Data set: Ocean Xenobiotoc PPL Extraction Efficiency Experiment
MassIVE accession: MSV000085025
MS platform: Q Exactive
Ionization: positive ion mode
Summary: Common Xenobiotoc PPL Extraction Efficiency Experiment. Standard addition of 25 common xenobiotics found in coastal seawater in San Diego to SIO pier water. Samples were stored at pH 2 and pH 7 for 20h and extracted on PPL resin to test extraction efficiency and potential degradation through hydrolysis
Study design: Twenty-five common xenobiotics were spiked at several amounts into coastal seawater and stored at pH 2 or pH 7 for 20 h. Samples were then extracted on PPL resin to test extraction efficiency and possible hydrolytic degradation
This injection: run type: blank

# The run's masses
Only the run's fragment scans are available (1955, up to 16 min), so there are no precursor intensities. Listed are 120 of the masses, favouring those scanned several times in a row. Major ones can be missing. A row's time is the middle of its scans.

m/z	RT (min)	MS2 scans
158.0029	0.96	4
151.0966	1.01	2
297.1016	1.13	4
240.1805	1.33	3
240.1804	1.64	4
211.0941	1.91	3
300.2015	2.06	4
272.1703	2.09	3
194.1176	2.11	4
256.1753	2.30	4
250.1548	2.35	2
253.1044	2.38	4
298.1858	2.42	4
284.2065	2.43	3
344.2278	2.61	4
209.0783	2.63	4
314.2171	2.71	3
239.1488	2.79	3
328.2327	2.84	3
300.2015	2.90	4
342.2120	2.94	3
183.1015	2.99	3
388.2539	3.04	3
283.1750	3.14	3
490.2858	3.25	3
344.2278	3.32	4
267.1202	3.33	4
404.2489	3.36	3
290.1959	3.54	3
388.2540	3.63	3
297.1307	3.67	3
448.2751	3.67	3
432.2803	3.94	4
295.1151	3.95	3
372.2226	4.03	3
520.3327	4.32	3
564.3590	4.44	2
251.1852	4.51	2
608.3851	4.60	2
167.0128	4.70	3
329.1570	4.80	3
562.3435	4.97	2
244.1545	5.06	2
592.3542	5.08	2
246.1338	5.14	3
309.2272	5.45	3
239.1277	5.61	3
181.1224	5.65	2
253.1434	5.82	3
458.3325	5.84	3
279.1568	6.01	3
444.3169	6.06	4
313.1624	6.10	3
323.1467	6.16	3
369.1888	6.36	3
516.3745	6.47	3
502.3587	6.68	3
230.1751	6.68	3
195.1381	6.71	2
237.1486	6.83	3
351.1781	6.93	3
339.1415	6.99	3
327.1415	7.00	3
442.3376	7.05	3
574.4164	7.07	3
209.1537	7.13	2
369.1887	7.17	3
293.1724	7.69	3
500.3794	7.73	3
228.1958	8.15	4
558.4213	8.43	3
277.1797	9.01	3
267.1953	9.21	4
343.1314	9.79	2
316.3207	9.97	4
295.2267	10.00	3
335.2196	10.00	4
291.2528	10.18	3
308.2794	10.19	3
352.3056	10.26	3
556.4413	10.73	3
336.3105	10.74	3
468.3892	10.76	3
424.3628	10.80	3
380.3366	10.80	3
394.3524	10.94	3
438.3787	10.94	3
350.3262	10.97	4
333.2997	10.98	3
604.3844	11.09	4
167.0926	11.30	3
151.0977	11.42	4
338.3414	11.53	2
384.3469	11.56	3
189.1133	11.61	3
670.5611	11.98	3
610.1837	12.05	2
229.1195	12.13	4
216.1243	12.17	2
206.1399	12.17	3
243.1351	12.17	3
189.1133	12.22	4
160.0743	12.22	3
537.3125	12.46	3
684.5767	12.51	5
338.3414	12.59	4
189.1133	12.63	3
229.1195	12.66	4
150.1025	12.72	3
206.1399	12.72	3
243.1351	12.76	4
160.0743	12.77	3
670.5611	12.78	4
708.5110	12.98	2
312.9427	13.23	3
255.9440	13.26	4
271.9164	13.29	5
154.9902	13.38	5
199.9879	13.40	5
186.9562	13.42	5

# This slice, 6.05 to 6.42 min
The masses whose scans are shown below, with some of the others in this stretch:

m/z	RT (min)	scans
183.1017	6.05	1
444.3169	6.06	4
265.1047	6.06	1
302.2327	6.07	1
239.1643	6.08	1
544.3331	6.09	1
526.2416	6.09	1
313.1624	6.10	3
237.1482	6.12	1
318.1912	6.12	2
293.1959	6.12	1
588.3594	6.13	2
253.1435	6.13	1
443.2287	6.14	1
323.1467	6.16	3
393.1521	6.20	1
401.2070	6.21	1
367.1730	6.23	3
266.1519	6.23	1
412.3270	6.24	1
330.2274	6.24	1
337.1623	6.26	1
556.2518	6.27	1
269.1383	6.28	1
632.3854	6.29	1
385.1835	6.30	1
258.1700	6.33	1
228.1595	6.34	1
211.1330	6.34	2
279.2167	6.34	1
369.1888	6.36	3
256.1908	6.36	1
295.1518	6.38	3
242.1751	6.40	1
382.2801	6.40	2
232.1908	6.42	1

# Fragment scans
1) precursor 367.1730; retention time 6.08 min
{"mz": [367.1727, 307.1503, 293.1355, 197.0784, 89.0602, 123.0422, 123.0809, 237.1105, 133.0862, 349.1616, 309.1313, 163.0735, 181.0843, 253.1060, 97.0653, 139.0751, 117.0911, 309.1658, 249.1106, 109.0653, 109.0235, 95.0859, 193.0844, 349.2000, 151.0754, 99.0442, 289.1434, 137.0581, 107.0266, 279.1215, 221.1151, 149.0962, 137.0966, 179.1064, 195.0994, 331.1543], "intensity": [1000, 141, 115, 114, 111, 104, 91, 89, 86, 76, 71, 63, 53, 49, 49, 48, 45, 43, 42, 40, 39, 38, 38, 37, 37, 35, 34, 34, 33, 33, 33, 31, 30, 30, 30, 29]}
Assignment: Best ion formula, uncertain: C17H28NaO7+. (p = 0.71).
Fragment ions:
  89.0602 C4H9O2+
  95.0859 C7H11+
  97.0653 C6H9O+
  99.0442 C5H7O2+
  109.0653 C7H9O+
  117.0911 C6H13O2+
  123.0422 C5H8NaO2+
  133.0862 C6H13O3+
  137.0581 C6H10NaO2+
  137.0966 C9H13O+
  139.0751 C8H11O2+
  149.0962 C10H13O+
  151.0754 C9H11O2+
  163.0735 C8H12NaO2+
  179.1064 C11H15O2+
  181.0843 C8H14NaO3+
  193.0844 C9H14NaO3+
  195.0994 C9H16NaO3+
  197.0784 C8H14NaO4+
  221.1151 C11H18NaO3+
  237.1105 C11H18NaO4+
  249.1106 C12H18NaO4+
  253.1060 C11H18NaO5+
  279.1215 C13H20NaO5+
  289.1434 C17H21O4+
  309.1313 C14H22NaO6+
  367.1727 precursor

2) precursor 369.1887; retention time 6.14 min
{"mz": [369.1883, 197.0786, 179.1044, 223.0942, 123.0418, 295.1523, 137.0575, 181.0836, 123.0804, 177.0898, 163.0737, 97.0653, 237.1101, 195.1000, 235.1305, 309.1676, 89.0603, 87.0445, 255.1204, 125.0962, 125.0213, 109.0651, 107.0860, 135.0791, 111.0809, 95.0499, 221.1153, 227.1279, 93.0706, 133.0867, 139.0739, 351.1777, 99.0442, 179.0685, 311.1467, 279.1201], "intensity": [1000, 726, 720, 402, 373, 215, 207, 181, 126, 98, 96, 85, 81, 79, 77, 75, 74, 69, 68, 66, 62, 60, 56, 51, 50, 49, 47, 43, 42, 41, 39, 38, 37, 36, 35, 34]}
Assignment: Likely formula C17H30O7 ([M+Na]+, ion C17H30NaO7+). (p = 0.81).
Fragment ions:
  87.0445 C4H7O2+
  89.0603 C4H9O2+
  93.0706 C7H9+
  95.0499 C6H7O+
  97.0653 C6H9O+
  99.0442 C5H7O2+
  107.0860 C8H11+
  109.0651 C7H9O+
  111.0809 C7H11O+
  123.0418 C5H8NaO2+
  125.0213 C4H6NaO3+
  125.0962 C8H13O+
  133.0867 C6H13O3+
  135.0791 C7H12NaO+
  137.0575 C6H10NaO2+
  139.0739 C6H12NaO2+
  163.0737 C8H12NaO2+
  177.0898 C9H14NaO2+
  179.0685 C8H12NaO3+
  179.1044 C9H16NaO2+
  181.0836 C8H14NaO3+
  195.1000 C9H16NaO3+
  197.0786 C8H14NaO4+
  221.1153 C11H18NaO3+
  223.0942 C10H16NaO4+
  227.1279 C12H19O4+
  235.1305 C12H20NaO3+
  237.1101 C11H18NaO4+
  255.1204 C11H20NaO5+
  279.1201 C13H20NaO5+
  295.1523 C14H24NaO5+
  309.1676 C15H26NaO5+
  311.1467 C14H24NaO6+
  351.1777 C17H28NaO6+
  369.1883 precursor

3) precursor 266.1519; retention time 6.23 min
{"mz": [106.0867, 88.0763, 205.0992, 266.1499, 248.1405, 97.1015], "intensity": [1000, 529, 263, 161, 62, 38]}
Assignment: Candidate ion formulas, none certain: C11H25NO4P+ 0.13. Fragments with one fitting formula: 106.0867 C4H12NO2+, 88.0763 C4H10NO+.

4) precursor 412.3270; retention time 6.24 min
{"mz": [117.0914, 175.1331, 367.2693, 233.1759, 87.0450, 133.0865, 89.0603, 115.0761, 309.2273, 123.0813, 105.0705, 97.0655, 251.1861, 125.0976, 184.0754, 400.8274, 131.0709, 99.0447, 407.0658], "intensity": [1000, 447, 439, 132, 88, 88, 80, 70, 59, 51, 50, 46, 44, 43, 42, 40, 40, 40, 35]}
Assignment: Best ion formula, uncertain: C20H46NO7+. (p = 0.59).
Structure candidates for C20H42O7 [M+NH4]+, most likely first:
  CCOCC(C)OCC(C)OCC(C)OCC(C)OCC(C)OCC(C)O, p=0.32
  CCOC(C)COC(C)COC(C)COC(C)COC(C)COC(C)CO, p=0.15
  something else, p=0.53
Fragment ions:
  87.0450 C4H7O2+
  89.0603 C4H9O2+
  97.0655 C6H9O+
  105.0705 C8H9+
  115.0761 C6H11O2+
  117.0914 C6H13O2+
  131.0709 C6H11O3+
  133.0865 C6H13O3+
  175.1331 C9H19O3+
  251.1861 C12H27O5+
  309.2273 C15H33O6+
  367.2693 C18H39O7+

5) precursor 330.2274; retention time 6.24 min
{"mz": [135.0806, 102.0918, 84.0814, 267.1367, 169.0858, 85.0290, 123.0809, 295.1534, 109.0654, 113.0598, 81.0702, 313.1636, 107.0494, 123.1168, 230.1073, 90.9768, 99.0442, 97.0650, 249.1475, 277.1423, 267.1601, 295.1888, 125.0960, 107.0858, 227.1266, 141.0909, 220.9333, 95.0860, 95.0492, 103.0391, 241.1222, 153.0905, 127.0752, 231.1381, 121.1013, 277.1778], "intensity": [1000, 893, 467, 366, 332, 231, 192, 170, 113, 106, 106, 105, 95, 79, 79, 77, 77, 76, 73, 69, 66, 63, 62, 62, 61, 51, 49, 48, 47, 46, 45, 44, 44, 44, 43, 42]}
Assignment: Ion formula C17H32NO5+; adduct and structure open. (p = 0.93).
Fragment ions:
  81.0702 C6H9+
  85.0290 C4H5O2+
  95.0492 C6H7O+
  95.0860 C7H11+
  97.0650 C6H9O+
  99.0442 C5H7O2+
  103.0391 C4H7O3+
  107.0494 C7H7O+
  107.0858 C8H11+
  109.0654 C7H9O+
  113.0598 C6H9O2+
  121.1013 C9H13+
  123.1168 C9H15+
  125.0960 C8H13O+
  127.0752 C7H11O2+
  135.0806 C9H11O+
  141.0909 C8H13O2+
  153.0905 C9H13O2+
  169.0858 C9H13O3+
  231.1381 C15H19O2+
  267.1601 C15H23O4+

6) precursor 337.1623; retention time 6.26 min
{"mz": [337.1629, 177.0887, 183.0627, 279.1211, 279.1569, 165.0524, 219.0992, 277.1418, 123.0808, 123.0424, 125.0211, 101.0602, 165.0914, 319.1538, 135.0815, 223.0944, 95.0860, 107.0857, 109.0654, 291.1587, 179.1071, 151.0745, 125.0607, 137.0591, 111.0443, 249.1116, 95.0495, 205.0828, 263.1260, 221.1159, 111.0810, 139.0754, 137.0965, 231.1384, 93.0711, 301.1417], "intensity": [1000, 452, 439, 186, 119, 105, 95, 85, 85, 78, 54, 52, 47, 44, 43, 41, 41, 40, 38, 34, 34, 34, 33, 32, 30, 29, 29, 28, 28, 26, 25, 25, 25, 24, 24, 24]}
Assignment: Likely formula C16H26O6 ([M+Na]+, ion C16H26NaO6+). (p = 0.76).
Fragment ions:
  93.0711 C7H9+
  95.0495 C6H7O+
  95.0860 C7H11+
  101.0602 C5H9O2+
  107.0857 C8H11+
  109.0654 C7H9O+
  111.0443 C6H7O2+
  111.0810 C7H11O+
  123.0424 C5H8NaO2+
  125.0211 C4H6NaO3+
  125.0607 C7H9O2+
  135.0815 C9H11O+
  137.0965 C9H13O+
  139.0754 C8H11O2+
  165.0524 C7H10NaO3+
  165.0914 C10H13O2+
  177.0887 C9H14NaO2+
  179.1071 C11H15O2+
  183.0627 C7H12NaO4+
  219.0992 C11H16NaO3+
  221.1159 C11H18NaO3+
  223.0944 C10H16NaO4+
  231.1384 C15H19O2+
  263.1260 C13H20NaO4+
  277.1418 C14H22NaO4+
  279.1211 C13H20NaO5+
  279.1569 C14H24NaO4+
  291.1587 C15H24NaO4+
  319.1538 C16H24NaO5+
  337.1629 precursor

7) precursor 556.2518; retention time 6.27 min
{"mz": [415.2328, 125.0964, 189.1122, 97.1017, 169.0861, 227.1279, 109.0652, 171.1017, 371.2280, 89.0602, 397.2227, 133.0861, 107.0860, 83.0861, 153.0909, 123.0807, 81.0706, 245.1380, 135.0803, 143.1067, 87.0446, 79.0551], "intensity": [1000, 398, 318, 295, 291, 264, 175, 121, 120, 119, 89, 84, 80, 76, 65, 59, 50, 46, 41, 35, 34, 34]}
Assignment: Ion formula C23H43NO12P+; adduct and structure open. (p = 0.99). Class: Glycerophospholipids.
Fragment ions:
  81.0706 C6H9+
  83.0861 C6H11+
  89.0602 C4H9O2+
  97.1017 C7H13+
  107.0860 C8H11+
  109.0652 C7H9O+
  125.0964 C8H13O+
  133.0861 C6H13O3+
  135.0803 C9H11O+
  153.0909 C9H13O2+
  169.0861 C9H13O3+
  171.1017 C9H15O3+
  189.1122 C9H17O4+
  227.1279 C12H19O4+
  371.2280 C16H35O9+
  397.2227 C21H33O7+
  415.2328 C21H35O8+

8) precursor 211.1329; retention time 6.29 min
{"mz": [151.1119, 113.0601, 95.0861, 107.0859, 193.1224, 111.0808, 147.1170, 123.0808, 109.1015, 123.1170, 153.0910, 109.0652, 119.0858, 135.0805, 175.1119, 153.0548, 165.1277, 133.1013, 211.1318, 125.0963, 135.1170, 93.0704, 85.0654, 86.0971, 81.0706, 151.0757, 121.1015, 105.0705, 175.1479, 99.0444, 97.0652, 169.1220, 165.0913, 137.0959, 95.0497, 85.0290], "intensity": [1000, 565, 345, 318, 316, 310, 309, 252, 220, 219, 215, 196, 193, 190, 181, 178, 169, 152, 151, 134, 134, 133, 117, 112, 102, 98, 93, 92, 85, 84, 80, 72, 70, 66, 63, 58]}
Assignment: Neutral losses: H2O to 193.1224, 2 H2O to 175.1119, C2H4O2 to 151.1119, CH2O2 + H2O to 147.1170. Fragments with one fitting formula: 165.1277 C11H17O+, 153.0548 C8H9O3+, 151.1119 C10H15O+, 147.1170 C11H15+, 135.1170 C10H15+, 135.0805 C9H11O+, 133.1013 C10H13+, 125.0963 C8H13O+, 123.1170 C9H15+, 121.1015 C9H13+, 119.0858 C9H11+, 113.0601 C6H9O2+, 111.0808 C7H11O+, 109.1015 C8H13+, 109.0652 C7H9O+, 107.0859 C8H11+, 105.0705 C8H9+, 99.0444 C5H7O2+, 97.0652 C6H9O+, 95.0861 C7H11+, 95.0497 C6H7O+, 93.0704 C7H9+, 86.0971 C5H12N+, 85.0654 C5H9O+, 85.0290 C4H5O2+, 81.0706 C6H9+.

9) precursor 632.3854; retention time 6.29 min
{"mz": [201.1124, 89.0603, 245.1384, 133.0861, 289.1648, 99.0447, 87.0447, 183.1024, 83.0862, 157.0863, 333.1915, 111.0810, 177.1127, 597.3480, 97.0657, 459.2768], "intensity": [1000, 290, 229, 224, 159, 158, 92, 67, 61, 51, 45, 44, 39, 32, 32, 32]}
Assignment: Likely formula C28H54O14 ([M+NH4]+, ion C28H58NO14+). (p = 0.98).
Structure candidates for C28H54O14 [M+NH4]+, most likely first:
  O=C(CCCCCCC(=O)OCCOCCOCCOCCOCCO)OCCOCCOCCOCCOCCO (in silico), p=0.13
  O=C(O)CCCCCCC(=O)OCCOCCOCCOCCOCCOCCOCCOCCOCCOCCO (in silico), p=0.06
  something else, p=0.81
Fragment ions:
  83.0862 C6H11+
  87.0447 C4H7O2+
  89.0603 C4H9O2+
  99.0447 C5H7O2+
  111.0810 C7H11O+
  133.0861 C6H13O3+
  157.0863 C8H13O3+
  183.1024 C10H15O3+
  201.1124 C10H17O4+
  245.1384 C12H21O5+
  289.1648 C14H25O6+
  333.1915 C16H29O7+

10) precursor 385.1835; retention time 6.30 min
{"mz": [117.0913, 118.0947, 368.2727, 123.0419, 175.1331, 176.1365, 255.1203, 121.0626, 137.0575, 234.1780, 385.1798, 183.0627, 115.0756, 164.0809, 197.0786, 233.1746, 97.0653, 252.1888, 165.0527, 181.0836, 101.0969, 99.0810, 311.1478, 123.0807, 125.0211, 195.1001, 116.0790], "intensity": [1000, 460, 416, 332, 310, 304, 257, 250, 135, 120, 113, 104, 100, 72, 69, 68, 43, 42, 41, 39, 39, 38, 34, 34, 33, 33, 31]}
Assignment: Fragments with one fitting formula: 117.0913 C6H13O2+, 115.0756 C6H11O2+.

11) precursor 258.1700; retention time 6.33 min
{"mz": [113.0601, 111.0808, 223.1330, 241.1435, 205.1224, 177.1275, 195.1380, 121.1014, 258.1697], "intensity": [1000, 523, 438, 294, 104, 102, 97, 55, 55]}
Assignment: Ion formula C13H24NO4+; adduct and structure open. (p = 1.00). Class: Lactones.
Fragment ions:
  111.0808 C7H11O+
  113.0601 C6H9O2+
  121.1014 C9H13+
  177.1275 C12H17O+
  195.1380 C12H19O2+
  205.1224 C13H17O2+
  223.1330 C13H19O3+
  241.1435 C13H21O4+
  258.1697 precursor

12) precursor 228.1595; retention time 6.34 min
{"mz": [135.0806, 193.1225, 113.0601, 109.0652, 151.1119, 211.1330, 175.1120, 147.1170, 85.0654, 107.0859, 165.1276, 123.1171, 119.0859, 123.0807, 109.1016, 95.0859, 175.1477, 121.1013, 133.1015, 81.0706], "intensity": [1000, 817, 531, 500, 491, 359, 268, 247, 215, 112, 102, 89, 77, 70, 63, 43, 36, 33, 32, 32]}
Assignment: Ion formula C12H22NO3+; adduct and structure open. (p = 1.00).
Fragment ions:
  85.0654 C5H9O+
  95.0859 C7H11+
  107.0859 C8H11+
  109.0652 C7H9O+
  109.1016 C8H13+
  113.0601 C6H9O2+
  119.0859 C9H11+
  123.1171 C9H15+
  135.0806 C9H11O+
  147.1170 C11H15+
  151.1119 C10H15O+
  165.1276 C11H17O+
  175.1120 C12H15O+
  193.1225 C12H17O2+
  211.1330 C12H19O3+

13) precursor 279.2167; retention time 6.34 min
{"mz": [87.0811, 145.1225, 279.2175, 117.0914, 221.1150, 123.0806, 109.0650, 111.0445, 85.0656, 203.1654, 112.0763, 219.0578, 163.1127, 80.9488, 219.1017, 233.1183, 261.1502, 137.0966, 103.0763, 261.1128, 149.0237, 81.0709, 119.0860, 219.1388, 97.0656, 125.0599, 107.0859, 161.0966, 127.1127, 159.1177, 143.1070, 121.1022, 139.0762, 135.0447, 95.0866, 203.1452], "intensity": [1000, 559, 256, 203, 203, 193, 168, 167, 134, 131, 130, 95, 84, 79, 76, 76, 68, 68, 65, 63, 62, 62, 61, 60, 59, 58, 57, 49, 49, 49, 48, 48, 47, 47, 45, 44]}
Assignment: Likely formula C14H30O5 ([M+H]+, ion C14H31O5+). (p = 0.88). Class: Organooxygen compounds.
Structure candidates for C14H30O5 [M+H]+, most likely first:
  CCOCC(C)OCC(C)OCC(C)OCC(C)O, p=0.37
  2-[2-[2-(2-ethoxypropoxy)propoxy]propoxy]propan-1-ol, CCOC(C)COC(C)COC(C)COC(C)CO, p=0.11
  something else, p=0.52
Fragment ions:
  81.0709 C6H9+
  85.0656 C5H9O+
  87.0811 C5H11O+
  95.0866 C7H11+
  97.0656 C6H9O+
  103.0763 C5H11O2+
  107.0859 C8H11+
  109.0650 C7H9O+
  111.0445 C6H7O2+
  117.0914 C6H13O2+
  119.0860 C9H11+
  121.1022 C9H13+
  125.0599 C7H9O2+
  127.1127 C8H15O+
  137.0966 C9H13O+
  139.0762 C8H11O2+
  143.1070 C8H15O2+
  145.1225 C8H17O2+
  163.1127 C11H15O+
  203.1654 C11H23O3+
  279.2175 precursor

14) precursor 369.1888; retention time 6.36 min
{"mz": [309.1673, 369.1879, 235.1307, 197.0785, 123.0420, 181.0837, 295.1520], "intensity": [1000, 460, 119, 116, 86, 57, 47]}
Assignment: Likely formula C17H30O7 ([M+Na]+, ion C17H30NaO7+). (p = 0.84).
Fragment ions:
  123.0420 C5H8NaO2+
  181.0837 C8H14NaO3+
  197.0785 C8H14NaO4+
  235.1307 C12H20NaO3+
  295.1520 C14H24NaO5+
  309.1673 C15H26NaO5+
  369.1879 precursor

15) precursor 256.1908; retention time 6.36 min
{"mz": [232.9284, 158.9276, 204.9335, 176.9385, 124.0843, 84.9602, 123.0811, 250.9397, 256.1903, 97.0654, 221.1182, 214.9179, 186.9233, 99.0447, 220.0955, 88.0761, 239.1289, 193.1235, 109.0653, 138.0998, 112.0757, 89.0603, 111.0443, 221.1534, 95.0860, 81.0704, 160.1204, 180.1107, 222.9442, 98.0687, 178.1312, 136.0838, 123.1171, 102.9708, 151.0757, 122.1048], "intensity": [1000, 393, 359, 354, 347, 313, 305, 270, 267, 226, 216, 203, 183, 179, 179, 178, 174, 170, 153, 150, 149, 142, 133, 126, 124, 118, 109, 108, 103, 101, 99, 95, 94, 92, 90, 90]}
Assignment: Likely formula C14H22O3 ([M+NH4]+, ion C14H26NO3+). Some main peaks are unassigned, so the spectrum may be mixed.

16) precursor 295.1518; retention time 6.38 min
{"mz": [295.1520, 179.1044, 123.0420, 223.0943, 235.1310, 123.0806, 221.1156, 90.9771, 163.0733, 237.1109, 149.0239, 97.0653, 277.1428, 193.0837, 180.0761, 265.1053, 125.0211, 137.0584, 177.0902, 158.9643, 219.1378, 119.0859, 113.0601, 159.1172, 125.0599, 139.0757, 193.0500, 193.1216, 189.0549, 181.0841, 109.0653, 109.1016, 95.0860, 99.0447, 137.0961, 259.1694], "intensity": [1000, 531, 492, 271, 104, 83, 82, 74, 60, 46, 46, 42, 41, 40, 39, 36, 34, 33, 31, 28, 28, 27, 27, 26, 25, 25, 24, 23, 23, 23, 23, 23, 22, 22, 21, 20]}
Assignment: Best ion formula, uncertain: C14H24NaO5+. Another ion of the same compound would help confirm this. (p = 0.57).
Fragment ions:
  95.0860 C7H11+
  97.0653 C6H9O+
  99.0447 C5H7O2+
  109.0653 C7H9O+
  109.1016 C8H13+
  113.0601 C6H9O2+
  119.0859 C9H11+
  123.0420 C5H8NaO2+
  125.0211 C4H6NaO3+
  125.0599 C7H9O2+
  137.0584 C6H10NaO2+
  139.0757 C8H11O2+
  159.1172 C12H15+
  163.0733 C8H12NaO2+
  179.1044 C9H16NaO2+
  181.0841 C8H14NaO3+
  193.0837 C9H14NaO3+
  219.1378 C14H19O2+
  221.1156 C11H18NaO3+
  223.0943 C10H16NaO4+
  235.1310 C12H20NaO3+
  237.1109 C11H18NaO4+
  265.1053 C12H18NaO5+
  277.1428 C14H22NaO4+
  295.1520 precursor

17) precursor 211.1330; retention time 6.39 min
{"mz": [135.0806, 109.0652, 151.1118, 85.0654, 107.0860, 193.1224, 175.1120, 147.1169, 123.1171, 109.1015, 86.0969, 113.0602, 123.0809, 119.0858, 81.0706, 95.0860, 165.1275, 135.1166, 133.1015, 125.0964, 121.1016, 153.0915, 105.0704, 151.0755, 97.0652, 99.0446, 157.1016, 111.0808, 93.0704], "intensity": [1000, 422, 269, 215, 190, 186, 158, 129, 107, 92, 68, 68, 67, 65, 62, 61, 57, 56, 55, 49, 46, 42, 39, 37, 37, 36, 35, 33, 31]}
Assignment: Ion formula C12H19O3+; adduct and structure open. (p = 1.00).
Fragment ions:
  81.0706 C6H9+
  85.0654 C5H9O+
  95.0860 C7H11+
  107.0860 C8H11+
  109.0652 C7H9O+
  109.1015 C8H13+
  113.0602 C6H9O2+
  119.0858 C9H11+
  121.1016 C9H13+
  123.1171 C9H15+
  125.0964 C8H13O+
  133.1015 C10H13+
  135.0806 C9H11O+
  135.1166 C10H15+
  147.1169 C11H15+
  151.1118 C10H15O+
  153.0915 C9H13O2+
  165.1275 C11H17O+
  175.1120 C12H15O+
  193.1224 C12H17O2+

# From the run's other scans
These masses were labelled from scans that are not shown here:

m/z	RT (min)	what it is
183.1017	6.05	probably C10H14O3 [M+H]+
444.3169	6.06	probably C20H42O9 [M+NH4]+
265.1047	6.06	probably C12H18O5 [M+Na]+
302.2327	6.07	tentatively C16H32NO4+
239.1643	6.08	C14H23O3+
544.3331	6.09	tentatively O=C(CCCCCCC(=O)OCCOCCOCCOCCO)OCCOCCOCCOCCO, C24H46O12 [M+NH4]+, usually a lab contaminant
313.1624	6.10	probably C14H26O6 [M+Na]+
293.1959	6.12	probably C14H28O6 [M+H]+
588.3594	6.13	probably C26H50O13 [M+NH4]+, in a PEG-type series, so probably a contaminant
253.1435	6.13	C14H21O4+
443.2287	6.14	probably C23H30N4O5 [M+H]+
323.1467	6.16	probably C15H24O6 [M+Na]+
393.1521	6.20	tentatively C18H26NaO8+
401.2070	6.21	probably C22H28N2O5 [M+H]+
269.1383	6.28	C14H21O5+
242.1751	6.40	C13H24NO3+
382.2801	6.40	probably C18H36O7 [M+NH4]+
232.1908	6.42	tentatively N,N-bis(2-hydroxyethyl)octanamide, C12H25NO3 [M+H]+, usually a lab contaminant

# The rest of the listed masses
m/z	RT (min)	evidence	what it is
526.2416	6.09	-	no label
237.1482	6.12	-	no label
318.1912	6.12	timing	probably [M+NH4]+ of the molecule that gives 323.1467 (C15H24O6)
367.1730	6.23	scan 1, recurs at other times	tentatively C17H28NaO7+ (perhaps background, or a peak's tail)
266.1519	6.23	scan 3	no label
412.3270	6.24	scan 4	tentatively C20H46NO7+
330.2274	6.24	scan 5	C17H32NO5+
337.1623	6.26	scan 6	probably C16H26O6 [M+Na]+
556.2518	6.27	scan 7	C23H43NO12P+
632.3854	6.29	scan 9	probably C28H54O14 [M+NH4]+, in a PEG-type series, so probably a contaminant
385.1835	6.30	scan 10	no label
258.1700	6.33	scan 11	C13H24NO4+
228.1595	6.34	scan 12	C12H22NO3+
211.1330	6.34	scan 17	C12H19O3+
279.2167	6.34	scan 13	probably C14H30O5 [M+H]+
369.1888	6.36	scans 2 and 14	probably C17H30O7 [M+Na]+
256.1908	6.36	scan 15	probably C14H22O3 [M+NH4]+ (the spectrum may be mixed)
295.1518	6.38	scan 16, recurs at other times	tentatively C14H24NaO5+ (perhaps background, or a peak's tail)

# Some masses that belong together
- At 6.16 min, 2 masses probably come from one molecule, C15H24O6: 323.1467 [M+Na]+ and 318.1912 [M+NH4]+.